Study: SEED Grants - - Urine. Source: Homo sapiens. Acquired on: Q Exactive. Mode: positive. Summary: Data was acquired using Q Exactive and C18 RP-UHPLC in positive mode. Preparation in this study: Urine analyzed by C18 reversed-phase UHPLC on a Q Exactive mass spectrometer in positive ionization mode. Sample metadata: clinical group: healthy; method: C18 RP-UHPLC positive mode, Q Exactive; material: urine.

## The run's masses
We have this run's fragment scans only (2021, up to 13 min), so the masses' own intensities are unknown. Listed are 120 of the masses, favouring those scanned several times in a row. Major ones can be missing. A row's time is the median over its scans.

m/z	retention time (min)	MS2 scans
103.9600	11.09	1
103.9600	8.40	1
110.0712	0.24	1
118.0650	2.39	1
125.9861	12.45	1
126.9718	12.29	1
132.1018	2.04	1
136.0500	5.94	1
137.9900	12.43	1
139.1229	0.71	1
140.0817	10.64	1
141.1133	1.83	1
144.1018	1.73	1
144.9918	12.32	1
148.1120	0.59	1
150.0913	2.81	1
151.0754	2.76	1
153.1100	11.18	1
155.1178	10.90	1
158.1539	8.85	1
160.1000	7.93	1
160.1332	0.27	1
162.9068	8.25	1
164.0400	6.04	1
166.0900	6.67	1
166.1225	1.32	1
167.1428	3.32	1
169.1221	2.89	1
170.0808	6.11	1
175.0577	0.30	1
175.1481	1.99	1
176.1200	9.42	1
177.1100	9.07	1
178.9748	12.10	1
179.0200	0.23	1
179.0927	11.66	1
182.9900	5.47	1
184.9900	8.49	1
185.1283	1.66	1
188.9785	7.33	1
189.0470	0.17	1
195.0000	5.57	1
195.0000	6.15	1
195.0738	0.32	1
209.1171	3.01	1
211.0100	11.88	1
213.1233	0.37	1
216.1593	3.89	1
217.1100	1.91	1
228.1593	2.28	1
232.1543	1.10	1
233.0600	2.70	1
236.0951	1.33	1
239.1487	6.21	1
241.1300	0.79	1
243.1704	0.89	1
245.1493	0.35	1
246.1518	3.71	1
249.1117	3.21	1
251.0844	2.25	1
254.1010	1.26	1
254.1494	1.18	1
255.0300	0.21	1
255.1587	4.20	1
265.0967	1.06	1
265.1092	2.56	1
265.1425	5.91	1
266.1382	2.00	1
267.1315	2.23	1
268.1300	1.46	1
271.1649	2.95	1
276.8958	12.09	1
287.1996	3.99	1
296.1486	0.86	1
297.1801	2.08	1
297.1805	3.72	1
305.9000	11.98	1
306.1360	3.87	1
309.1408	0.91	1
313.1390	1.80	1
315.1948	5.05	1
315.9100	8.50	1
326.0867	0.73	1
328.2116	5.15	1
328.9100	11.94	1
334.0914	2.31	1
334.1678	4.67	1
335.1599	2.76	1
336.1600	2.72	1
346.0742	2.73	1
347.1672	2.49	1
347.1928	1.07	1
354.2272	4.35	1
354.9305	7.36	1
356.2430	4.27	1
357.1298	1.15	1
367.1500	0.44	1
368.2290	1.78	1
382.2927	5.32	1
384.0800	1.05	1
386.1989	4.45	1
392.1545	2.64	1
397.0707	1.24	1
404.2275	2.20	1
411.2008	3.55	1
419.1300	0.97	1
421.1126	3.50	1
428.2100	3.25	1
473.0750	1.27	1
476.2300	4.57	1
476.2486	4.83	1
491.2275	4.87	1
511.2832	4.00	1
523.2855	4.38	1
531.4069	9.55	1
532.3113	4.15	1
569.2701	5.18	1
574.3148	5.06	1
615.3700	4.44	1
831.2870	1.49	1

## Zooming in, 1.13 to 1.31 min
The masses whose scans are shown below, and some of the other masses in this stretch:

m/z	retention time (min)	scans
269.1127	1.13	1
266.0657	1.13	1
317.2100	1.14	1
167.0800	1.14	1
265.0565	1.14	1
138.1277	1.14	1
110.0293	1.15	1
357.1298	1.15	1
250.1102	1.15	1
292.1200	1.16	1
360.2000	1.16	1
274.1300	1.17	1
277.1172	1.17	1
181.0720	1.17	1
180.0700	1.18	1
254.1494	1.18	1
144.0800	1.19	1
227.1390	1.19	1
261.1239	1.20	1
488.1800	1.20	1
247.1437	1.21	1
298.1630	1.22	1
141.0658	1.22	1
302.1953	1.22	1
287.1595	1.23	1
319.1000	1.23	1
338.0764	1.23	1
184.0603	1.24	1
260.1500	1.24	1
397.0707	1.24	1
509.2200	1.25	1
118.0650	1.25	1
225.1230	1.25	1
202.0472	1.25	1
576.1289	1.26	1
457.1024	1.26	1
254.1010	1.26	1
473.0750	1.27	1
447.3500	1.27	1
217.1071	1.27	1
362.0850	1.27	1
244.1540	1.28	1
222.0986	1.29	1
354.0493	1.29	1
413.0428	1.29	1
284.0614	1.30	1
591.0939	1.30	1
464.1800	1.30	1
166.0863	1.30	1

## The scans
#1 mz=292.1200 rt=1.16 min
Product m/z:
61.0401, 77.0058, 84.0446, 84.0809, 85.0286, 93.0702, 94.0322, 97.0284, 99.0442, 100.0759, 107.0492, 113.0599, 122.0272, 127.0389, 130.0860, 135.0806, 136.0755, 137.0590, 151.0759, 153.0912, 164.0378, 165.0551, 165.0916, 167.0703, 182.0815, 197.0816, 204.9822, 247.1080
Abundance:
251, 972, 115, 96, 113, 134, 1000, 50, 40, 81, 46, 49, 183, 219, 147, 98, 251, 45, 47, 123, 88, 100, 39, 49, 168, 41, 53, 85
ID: Small ions: 135.0806 C9H11O+, 127.0389 C6H7O3+, 100.0759 C5H10NO+, 97.0284 C5H5O2+, 93.0702 C7H9+, 85.0286 C4H5O2+, 84.0809 C5H10N+, 84.0446 C4H6NO+. Candidate ion formulas, none certain: C12H22NO5S+ 0.33.

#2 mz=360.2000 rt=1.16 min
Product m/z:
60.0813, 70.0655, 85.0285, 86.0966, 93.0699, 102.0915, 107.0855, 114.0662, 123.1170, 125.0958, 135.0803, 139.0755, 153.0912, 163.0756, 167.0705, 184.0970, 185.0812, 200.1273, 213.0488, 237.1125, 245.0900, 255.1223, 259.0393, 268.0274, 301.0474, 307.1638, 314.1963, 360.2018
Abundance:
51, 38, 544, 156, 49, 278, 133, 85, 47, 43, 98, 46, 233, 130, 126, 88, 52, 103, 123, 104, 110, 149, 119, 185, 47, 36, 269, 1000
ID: A weak lead: CAR 10:2;O3, C17H29NO7, [M+H]+. Estimated probability 0.54.
Fragment ions:
- 360.2018: precursor
- 314.1963: C16H28NO5+ loss of CH2O2
- 255.1223: C13H19O5+
- 245.0900: C10H15NO6+•
- 200.1273: C10H18NO3+
- 185.0812: C9H13O4+
- 184.0970: C9H14NO3+
- 167.0705: C9H11O3+
- 163.0756: C10H11O2+
- 153.0912: C9H13O2+
- 139.0755: C8H11O2+
- 135.0803: C9H11O+
- 125.0958: C8H13O+
- 123.1170: C9H15+
- 107.0855: C8H11+
- 102.0915: C5H12NO+
- 93.0699: C7H9+
- 86.0966: C5H12N+
- 85.0285: C4H5O2+
- 70.0655: C4H8N+
- 60.0813: C3H10N+

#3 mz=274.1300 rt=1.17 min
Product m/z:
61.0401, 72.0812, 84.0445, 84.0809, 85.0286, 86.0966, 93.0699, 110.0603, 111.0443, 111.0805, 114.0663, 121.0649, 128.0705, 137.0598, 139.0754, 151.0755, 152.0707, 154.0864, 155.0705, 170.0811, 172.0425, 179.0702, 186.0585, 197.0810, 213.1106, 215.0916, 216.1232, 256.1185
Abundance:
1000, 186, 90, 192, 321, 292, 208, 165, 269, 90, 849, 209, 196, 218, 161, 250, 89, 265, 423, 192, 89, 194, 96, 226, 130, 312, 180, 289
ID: Mass differences fit H2O to 256.1185. Small ions: 155.0705 C8H11O3+, 154.0864 C8H12NO2+, 152.0707 C8H10NO2+, 128.0705 C6H10NO2+, 121.0649 C8H9O+, 111.0805 C7H11O+, 111.0443 C6H7O2+, 110.0603 C6H8NO+, 93.0699 C7H9+, 86.0966 C5H12N+, 85.0286 C4H5O2+, 84.0809 C5H10N+, 84.0445 C4H6NO+, 72.0812 C4H10N+.

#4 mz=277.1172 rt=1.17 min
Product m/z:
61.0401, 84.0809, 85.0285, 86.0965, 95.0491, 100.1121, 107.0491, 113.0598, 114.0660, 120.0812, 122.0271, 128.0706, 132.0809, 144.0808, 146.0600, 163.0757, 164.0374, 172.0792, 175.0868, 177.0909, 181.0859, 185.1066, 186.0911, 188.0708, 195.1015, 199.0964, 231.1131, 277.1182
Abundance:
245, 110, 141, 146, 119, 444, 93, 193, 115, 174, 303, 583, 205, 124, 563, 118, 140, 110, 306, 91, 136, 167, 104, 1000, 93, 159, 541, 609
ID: Ion formula probably C14H17N2O4+. Estimated probability 0.83.
Fragment ions:
- 277.1182: precursor
- 231.1131: C13H15N2O2+ loss of CH2O2
- 199.0964: C10H15O4+ loss of C4H2N2
- 195.1015: C11H15O3+ loss of C3H2N2O
- 188.0708: C11H10NO2+ loss of C3H7NO2
- 186.0911: C12H12NO+ loss of C2H5NO3
- 185.1066: C12H13N2+ loss of C2H4O4
- 181.0859: C10H13O3+ loss of C4H4N2O
- 175.0868: C10H11N2O+
- 163.0757: C10H11O2+
- 146.0600: C9H8NO+
- 144.0808: C10H10N+
- 132.0809: C9H10N+
- 128.0706: C6H10NO2+
- 120.0812: C8H10N+
- 113.0598: C6H9O2+
- 107.0491: C7H7O+
- 95.0491: C6H7O+
- 86.0965: C5H12N+
- 85.0285: C4H5O2+
- 84.0809: C5H10N+

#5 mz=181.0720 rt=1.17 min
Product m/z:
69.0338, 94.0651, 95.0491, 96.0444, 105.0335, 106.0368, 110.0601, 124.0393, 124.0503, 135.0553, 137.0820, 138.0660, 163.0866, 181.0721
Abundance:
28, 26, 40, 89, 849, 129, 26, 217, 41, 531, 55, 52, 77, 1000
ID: The ion is C7H9N4O2+.

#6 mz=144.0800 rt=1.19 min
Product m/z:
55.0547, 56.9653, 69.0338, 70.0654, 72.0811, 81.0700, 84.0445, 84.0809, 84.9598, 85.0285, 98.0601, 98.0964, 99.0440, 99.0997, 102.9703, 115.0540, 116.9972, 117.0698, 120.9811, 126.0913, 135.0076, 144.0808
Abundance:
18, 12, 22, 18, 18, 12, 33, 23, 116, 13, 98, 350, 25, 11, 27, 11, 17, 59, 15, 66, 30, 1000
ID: Ion formula probably C10H10N+.

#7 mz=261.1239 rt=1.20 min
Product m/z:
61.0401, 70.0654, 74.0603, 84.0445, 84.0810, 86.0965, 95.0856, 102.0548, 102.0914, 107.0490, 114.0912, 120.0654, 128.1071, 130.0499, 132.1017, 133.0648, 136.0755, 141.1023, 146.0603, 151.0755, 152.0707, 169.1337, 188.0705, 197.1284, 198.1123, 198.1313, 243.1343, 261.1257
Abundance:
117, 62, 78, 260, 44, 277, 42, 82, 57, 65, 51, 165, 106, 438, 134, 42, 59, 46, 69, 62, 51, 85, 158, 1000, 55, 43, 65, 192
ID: Small ions: 152.0707 C8H10NO2+, 136.0755 C8H10NO+, 130.0499 C5H8NO3+, 128.1071 C7H14NO+, 114.0912 C6H12NO+, 102.0914 C5H12NO+, 102.0548 C4H8NO2+, 86.0965 C5H12N+, 84.0445 C4H6NO+, 74.0603 C3H8NO+, 70.0654 C4H8N+. Candidate ion formulas, none certain: C14H17N2O3+ 0.41. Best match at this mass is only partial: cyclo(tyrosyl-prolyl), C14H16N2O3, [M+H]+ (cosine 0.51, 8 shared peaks).

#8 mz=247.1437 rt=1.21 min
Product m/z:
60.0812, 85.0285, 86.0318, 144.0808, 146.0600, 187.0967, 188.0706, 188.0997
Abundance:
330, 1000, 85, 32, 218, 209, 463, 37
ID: Likely Hypaphorine, C[N+](C)(C)C(Cc1c[nH]c2ccccc12)C(=O)O (C14H19N2O2, [M]+). Estimated probability 0.86.
Ranked candidates for C14H19N2O2 [M]+:
- Hypaphorine, C[N+](C)(C)C(Cc1c[nH]c2ccccc12)C(=O)O (0.86)
- not listed (0.14)
Fragment ions:
- 188.0706: C11H10NO2+ from *C(Cc1c[nH]c2ccccc12)C(=O)O
- 146.0600: C9H8NO+
- 85.0285: C4H5O2+
- 60.0812: C3H10N+ protonated trimethylamine

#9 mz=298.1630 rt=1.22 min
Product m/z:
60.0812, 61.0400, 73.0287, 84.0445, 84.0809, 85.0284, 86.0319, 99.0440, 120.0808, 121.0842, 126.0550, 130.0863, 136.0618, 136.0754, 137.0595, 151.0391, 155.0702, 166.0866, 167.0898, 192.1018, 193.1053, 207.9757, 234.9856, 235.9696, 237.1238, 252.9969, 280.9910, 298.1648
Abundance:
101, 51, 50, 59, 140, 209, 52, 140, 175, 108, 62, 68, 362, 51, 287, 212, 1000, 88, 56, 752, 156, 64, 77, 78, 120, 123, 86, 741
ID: Ion formula probably C15H24NO5+. A better scan would help confirm this. Estimated probability 0.78.
Fragment ions:
- 298.1648: precursor
- 192.1018: C11H14NO2+
- 166.0866: C9H12NO2+
- 155.0702: C8H11O3+
- 151.0391: C8H7O3+
- 137.0595: C8H9O2+
- 136.0754: C8H10NO+
- 130.0863: C6H12NO2+
- 126.0550: C6H8NO2+
- 120.0808: C8H10N+
- 99.0440: C5H7O2+
- 85.0284: C4H5O2+
- 84.0809: C5H10N+
- 84.0445: C4H6NO+
- 73.0287: C3H5O2+
- 60.0812: C3H10N+

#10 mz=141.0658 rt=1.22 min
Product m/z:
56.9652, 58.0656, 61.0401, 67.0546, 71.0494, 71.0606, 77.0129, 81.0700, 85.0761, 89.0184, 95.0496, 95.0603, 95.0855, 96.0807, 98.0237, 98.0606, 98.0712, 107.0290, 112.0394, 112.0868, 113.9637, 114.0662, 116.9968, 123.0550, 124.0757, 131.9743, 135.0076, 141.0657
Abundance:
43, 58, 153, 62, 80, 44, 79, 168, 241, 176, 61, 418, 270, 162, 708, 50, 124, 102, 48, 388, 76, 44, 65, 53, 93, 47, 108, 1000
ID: Likely formula C6H8N2O2 ([M+H]+, ion C6H9N2O2+). Estimated probability 0.88.
Fragment ions:
- 141.0657: precursor
- 123.0550: C6H7N2O+ loss of H2O
- 112.0394: C5H6NO2+ loss of CH3N
- 98.0606: C5H8NO+ loss of HNCO
- 98.0237: C4H4NO2+ loss of C2H5N
- 95.0603: C5H7N2+ loss of CH2O2
- 85.0761: C4H9N2+ loss of C2O2
- 77.0129: C4HN2+
- 71.0606: C3H7N2+ loss of C3H2O2
- 71.0494: C4H7O+ loss of C2H2N2O
- 67.0546: C5H7+ loss of CH2N2O2
- 58.0656: C3H8N+ loss of C3HNO2

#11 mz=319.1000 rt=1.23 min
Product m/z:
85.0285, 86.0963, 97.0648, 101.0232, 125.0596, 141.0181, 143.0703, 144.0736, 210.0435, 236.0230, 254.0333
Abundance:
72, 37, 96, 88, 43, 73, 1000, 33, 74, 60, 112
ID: Ion formula probably C13H19O9+. Estimated probability 0.59.
Fragment ions:
- 143.0703: C7H11O3+
- 141.0181: C6H5O4+
- 125.0596: C7H9O2+
- 101.0232: C4H5O3+
- 97.0648: C6H9O+
- 85.0285: C4H5O2+

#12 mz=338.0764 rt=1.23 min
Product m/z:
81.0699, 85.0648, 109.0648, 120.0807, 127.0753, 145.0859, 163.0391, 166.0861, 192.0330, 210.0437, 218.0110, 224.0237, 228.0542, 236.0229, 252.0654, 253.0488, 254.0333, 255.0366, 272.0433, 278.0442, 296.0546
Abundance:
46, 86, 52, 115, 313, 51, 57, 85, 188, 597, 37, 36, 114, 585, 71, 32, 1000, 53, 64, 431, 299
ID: Small ions: 145.0859 C7H13O3+, 127.0753 C7H11O2+, 120.0807 C8H10N+, 109.0648 C7H9O+, 85.0648 C5H9O+.

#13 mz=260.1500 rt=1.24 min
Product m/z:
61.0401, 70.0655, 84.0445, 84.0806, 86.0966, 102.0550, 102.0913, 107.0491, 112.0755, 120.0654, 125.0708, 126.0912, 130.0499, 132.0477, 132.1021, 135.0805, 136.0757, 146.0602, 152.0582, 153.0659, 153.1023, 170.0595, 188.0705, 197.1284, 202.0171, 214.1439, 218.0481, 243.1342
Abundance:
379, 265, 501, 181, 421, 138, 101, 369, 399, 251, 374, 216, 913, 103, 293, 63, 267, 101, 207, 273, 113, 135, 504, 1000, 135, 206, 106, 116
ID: Ion formula probably C12H22NO5+. A better scan would help confirm this. Estimated probability 0.71.
Fragment ions:
- 214.1439: C11H20NO3+ loss of CH2O2
- 146.0602: C9H8NO+
- 136.0757: C8H10NO+
- 135.0805: C9H11O+
- 132.1021: C6H14NO2+
- 130.0499: C5H8NO3+
- 126.0912: C7H12NO+
- 120.0654: C4H10NO3+
- 112.0755: C6H10NO+
- 107.0491: C7H7O+
- 102.0913: C5H12NO+
- 102.0550: C4H8NO2+
- 86.0966: C5H12N+
- 84.0806: C5H10N+
- 84.0445: C4H6NO+
- 70.0655: C4H8N+

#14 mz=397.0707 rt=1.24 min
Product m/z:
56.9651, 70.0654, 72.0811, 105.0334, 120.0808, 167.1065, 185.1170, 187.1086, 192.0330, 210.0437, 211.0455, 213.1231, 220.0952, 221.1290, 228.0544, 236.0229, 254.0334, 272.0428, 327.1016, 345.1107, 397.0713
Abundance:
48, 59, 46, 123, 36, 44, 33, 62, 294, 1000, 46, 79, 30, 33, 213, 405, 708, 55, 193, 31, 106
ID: Small ions: 70.0654 C4H8N+. Candidate ion formulas, none certain: C16H17N2O8S+ 0.19.

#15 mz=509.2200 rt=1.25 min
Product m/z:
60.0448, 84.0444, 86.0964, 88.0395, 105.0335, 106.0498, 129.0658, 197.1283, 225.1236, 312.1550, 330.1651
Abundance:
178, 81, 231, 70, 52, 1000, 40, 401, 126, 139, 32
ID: Small ions: 106.0498 C3H8NO3+, 88.0395 C3H6NO2+, 86.0964 C5H12N+, 84.0444 C4H6NO+, 60.0448 C2H6NO+.

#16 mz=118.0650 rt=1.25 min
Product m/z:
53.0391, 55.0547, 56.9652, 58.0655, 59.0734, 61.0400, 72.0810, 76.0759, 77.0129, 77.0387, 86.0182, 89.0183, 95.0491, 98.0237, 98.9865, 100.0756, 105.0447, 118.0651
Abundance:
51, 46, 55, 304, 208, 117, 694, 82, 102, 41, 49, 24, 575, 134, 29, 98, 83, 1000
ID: Ion formula probably C8H8N+.

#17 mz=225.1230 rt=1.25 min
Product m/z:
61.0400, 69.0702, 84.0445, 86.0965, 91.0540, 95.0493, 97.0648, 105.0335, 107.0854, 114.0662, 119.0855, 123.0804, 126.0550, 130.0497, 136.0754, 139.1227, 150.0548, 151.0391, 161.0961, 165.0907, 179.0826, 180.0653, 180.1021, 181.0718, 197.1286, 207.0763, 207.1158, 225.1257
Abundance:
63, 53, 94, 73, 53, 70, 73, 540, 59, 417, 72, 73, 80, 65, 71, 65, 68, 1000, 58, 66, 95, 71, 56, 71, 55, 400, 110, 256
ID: Likely formula C11H16N2O3 ([M+H]+, ion C11H17N2O3+). Estimated probability 0.73.
Ranked candidates for C11H16N2O3 [M+H]+:
- Butalbital, C=CCC1(CC(C)C)C(=O)NC(=O)NC1=O (0.12)
- Vinbarbital, CCC=C(C)C1(CC)C(=O)NC(=O)NC1=O (0.09)
- Talbutal, C=CCC1(C(C)CC)C(=O)NC(=O)NC1=O (0.03)
- not listed (0.76)
Fragment ions:
- 225.1257: precursor
- 197.1286: C10H17N2O2+ loss of CO
- 180.1021: C10H14NO2+ loss of CH3NO
- 180.0653: C9H10NO3+ loss of C2H7N
- 165.0907: C10H13O2+ loss of CH4N2O
- 151.0391: C8H7O3+ loss of C3H10N2
- 150.0548: C8H8NO2+ loss of C3H9NO
- 139.1227: C8H15N2+ loss of C3H2O3
- 136.0754: C8H10NO+ loss of C3H7NO2
- 130.0497: C5H8NO3+ loss of C6H9N
- 126.0550: C6H8NO2+ loss of C5H9NO
- 123.0804: C8H11O+
- 119.0855: C9H11+
- 107.0854: C8H11+
- 105.0335: C7H5O+
- 97.0648: C6H9O+
- 95.0493: C6H7O+
- 91.0540: C7H7+
- 86.0965: C5H12N+
- 84.0445: C4H6NO+
- 69.0702: C5H9+

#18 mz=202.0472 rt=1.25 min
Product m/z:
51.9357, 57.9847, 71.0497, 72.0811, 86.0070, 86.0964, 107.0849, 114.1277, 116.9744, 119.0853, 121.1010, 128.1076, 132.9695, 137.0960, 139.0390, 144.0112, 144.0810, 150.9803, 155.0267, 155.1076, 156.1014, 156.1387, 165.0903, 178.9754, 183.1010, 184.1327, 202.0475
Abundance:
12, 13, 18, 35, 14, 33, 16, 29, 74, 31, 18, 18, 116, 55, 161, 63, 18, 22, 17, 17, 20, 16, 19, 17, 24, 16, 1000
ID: The ion is C9H9NNaO3+. This ion alone may not settle the call.

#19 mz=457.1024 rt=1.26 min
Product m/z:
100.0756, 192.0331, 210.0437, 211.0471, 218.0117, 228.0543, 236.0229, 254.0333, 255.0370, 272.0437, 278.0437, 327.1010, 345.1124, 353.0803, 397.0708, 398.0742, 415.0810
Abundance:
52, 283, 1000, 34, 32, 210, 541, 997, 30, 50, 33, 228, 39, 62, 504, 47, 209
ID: Small ions: 100.0756 C5H10NO+. Candidate ion formulas, none certain: C17H21N4O9S+ 0.19.

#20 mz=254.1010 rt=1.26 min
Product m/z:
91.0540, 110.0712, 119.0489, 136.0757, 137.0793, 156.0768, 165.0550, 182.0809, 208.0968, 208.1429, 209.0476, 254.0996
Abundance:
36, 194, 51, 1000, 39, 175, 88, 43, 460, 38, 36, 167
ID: Ion formula probably C12H16NO5+. Estimated probability 0.66. Class: Carboxylic acids and derivatives. A better scan would help confirm this.
Ranked candidates for C12H15NO5 [M+H]+:
- N-Lactoyl-tyrosine (N-Lac-Tyr), CC(O)C(=O)NC(Cc1ccc(O)cc1)C(=O)O (0.12)
- not listed (0.88)
Fragment ions:
- 254.0996: precursor
- 208.0968: C11H14NO3+ loss of CH2O2
- 182.0809: C9H12NO3+ loss of C3H4O2
- 165.0550: C9H9O3+ loss of C3H7NO2
- 136.0757: C8H10NO+
- 119.0489: C8H7O+

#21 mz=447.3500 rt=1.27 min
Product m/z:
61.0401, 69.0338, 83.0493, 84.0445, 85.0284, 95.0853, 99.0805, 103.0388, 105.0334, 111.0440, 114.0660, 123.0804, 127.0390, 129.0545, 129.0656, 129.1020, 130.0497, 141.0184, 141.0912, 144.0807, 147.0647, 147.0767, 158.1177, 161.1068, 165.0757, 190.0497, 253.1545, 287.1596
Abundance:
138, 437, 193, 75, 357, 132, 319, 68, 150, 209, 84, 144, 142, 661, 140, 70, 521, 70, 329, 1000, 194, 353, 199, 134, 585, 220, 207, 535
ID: Small ions: 161.1068 C10H13N2+, 158.1177 C8H16NO2+, 147.0767 C5H11N2O3+, 144.0807 C10H10N+, 141.0912 C8H13O2+, 130.0497 C5H8NO3+, 129.0656 C5H9N2O2+, 129.0545 C6H9O3+, 127.0390 C6H7O3+, 123.0804 C8H11O+, 114.0660 C4H8N3O+, 111.0440 C6H7O2+, 103.0388 C4H7O3+, 99.0805 C6H11O+, 95.0853 C7H11+, 85.0284 C4H5O2+, 84.0445 C4H6NO+, 83.0493 C5H7O+, 69.0338 C4H5O+.

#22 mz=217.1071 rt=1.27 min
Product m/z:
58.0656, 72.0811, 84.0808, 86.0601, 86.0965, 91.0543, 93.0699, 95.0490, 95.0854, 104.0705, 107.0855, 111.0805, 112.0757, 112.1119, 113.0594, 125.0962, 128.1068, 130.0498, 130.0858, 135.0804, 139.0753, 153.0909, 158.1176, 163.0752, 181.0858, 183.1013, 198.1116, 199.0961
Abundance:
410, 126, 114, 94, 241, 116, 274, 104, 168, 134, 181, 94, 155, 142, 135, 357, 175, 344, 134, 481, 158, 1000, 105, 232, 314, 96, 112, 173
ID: Mass differences fit H2O to 199.0961, 2 H2O to 181.0858, 3 H2O to 163.0752, CH2O2 + H2O to 153.0909. Small ions: 125.0962 C8H13O+, 112.1119 C7H14N+, 112.0757 C6H10NO+, 111.0805 C7H11O+, 107.0855 C8H11+, 95.0854 C7H11+, 95.0490 C6H7O+, 93.0699 C7H9+, 86.0965 C5H12N+, 86.0601 C4H8NO+, 84.0808 C5H10N+, 72.0811 C4H10N+, 58.0656 C3H8N+.

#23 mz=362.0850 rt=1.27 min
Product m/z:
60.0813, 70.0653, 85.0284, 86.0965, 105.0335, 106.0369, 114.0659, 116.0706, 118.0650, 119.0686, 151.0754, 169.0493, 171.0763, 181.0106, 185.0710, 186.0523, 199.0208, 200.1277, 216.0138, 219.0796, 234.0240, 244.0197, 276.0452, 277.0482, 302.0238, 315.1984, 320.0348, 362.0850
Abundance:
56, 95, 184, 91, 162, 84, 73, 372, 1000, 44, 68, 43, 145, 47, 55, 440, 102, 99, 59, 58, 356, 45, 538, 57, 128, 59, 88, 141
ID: Likely formula C15H17NO8 ([M+Na]+, ion C15H17NNaO8+). Estimated probability 0.77.
Fragment ions:
- 362.0850: precursor
- 234.0240: C7H8NO8+
- 216.0138: C7H6NO7+
- 199.0208: C6H8NaO6+
- 186.0523: C9H9NNaO2+
- 181.0106: C6H6NaO5+
- 169.0493: C8H9O4+
- 151.0754: C9H11O2+
- 118.0650: C8H8N+
- 116.0706: C5H10NO2+
- 105.0335: C7H5O+
- 86.0965: C5H12N+
- 85.0284: C4H5O2+
- 70.0653: C4H8N+
- 60.0813: C3H10N+

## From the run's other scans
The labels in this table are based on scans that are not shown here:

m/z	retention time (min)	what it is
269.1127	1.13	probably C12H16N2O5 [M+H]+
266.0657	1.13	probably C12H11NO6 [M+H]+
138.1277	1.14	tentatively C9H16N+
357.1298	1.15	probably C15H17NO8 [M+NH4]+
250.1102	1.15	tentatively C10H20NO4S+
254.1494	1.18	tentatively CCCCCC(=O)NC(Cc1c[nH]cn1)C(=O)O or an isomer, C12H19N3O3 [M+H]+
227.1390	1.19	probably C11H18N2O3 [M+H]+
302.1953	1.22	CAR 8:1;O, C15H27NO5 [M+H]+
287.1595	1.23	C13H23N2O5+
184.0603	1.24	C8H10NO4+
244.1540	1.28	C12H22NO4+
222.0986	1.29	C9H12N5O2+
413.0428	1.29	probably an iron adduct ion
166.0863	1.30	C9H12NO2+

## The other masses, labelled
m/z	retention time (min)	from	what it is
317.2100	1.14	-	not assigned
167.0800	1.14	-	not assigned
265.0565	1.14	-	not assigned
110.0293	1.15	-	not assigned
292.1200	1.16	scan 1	not assigned
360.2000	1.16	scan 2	tentatively CAR 10:2;O3, C17H29NO7 [M+H]+
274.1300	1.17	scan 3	not assigned
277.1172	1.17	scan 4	tentatively C14H17N2O4+
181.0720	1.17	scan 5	probably C7H9N4O2+
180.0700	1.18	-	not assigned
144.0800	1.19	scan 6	tentatively C10H10N+
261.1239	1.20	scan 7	not assigned
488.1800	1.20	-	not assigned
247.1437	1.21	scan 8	likely Hypaphorine, C14H19N2O2 [M]+
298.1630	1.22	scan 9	tentatively C15H24NO5+
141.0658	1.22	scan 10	probably C6H8N2O2 [M+H]+
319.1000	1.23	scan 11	tentatively C13H19O9+
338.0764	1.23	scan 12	not assigned
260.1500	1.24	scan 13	tentatively C12H22NO5+
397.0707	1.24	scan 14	not assigned
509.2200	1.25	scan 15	not assigned
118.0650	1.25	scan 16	tentatively C8H8N+
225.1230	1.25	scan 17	probably C11H16N2O3 [M+H]+
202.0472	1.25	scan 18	probably C9H9NNaO3+
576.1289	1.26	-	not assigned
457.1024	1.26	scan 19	not assigned
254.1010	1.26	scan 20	tentatively C12H16NO5+
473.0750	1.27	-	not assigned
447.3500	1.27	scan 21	not assigned
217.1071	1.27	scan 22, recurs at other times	not assigned (perhaps background, or a peak's tail)
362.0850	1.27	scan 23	probably C15H17NO8 [M+Na]+
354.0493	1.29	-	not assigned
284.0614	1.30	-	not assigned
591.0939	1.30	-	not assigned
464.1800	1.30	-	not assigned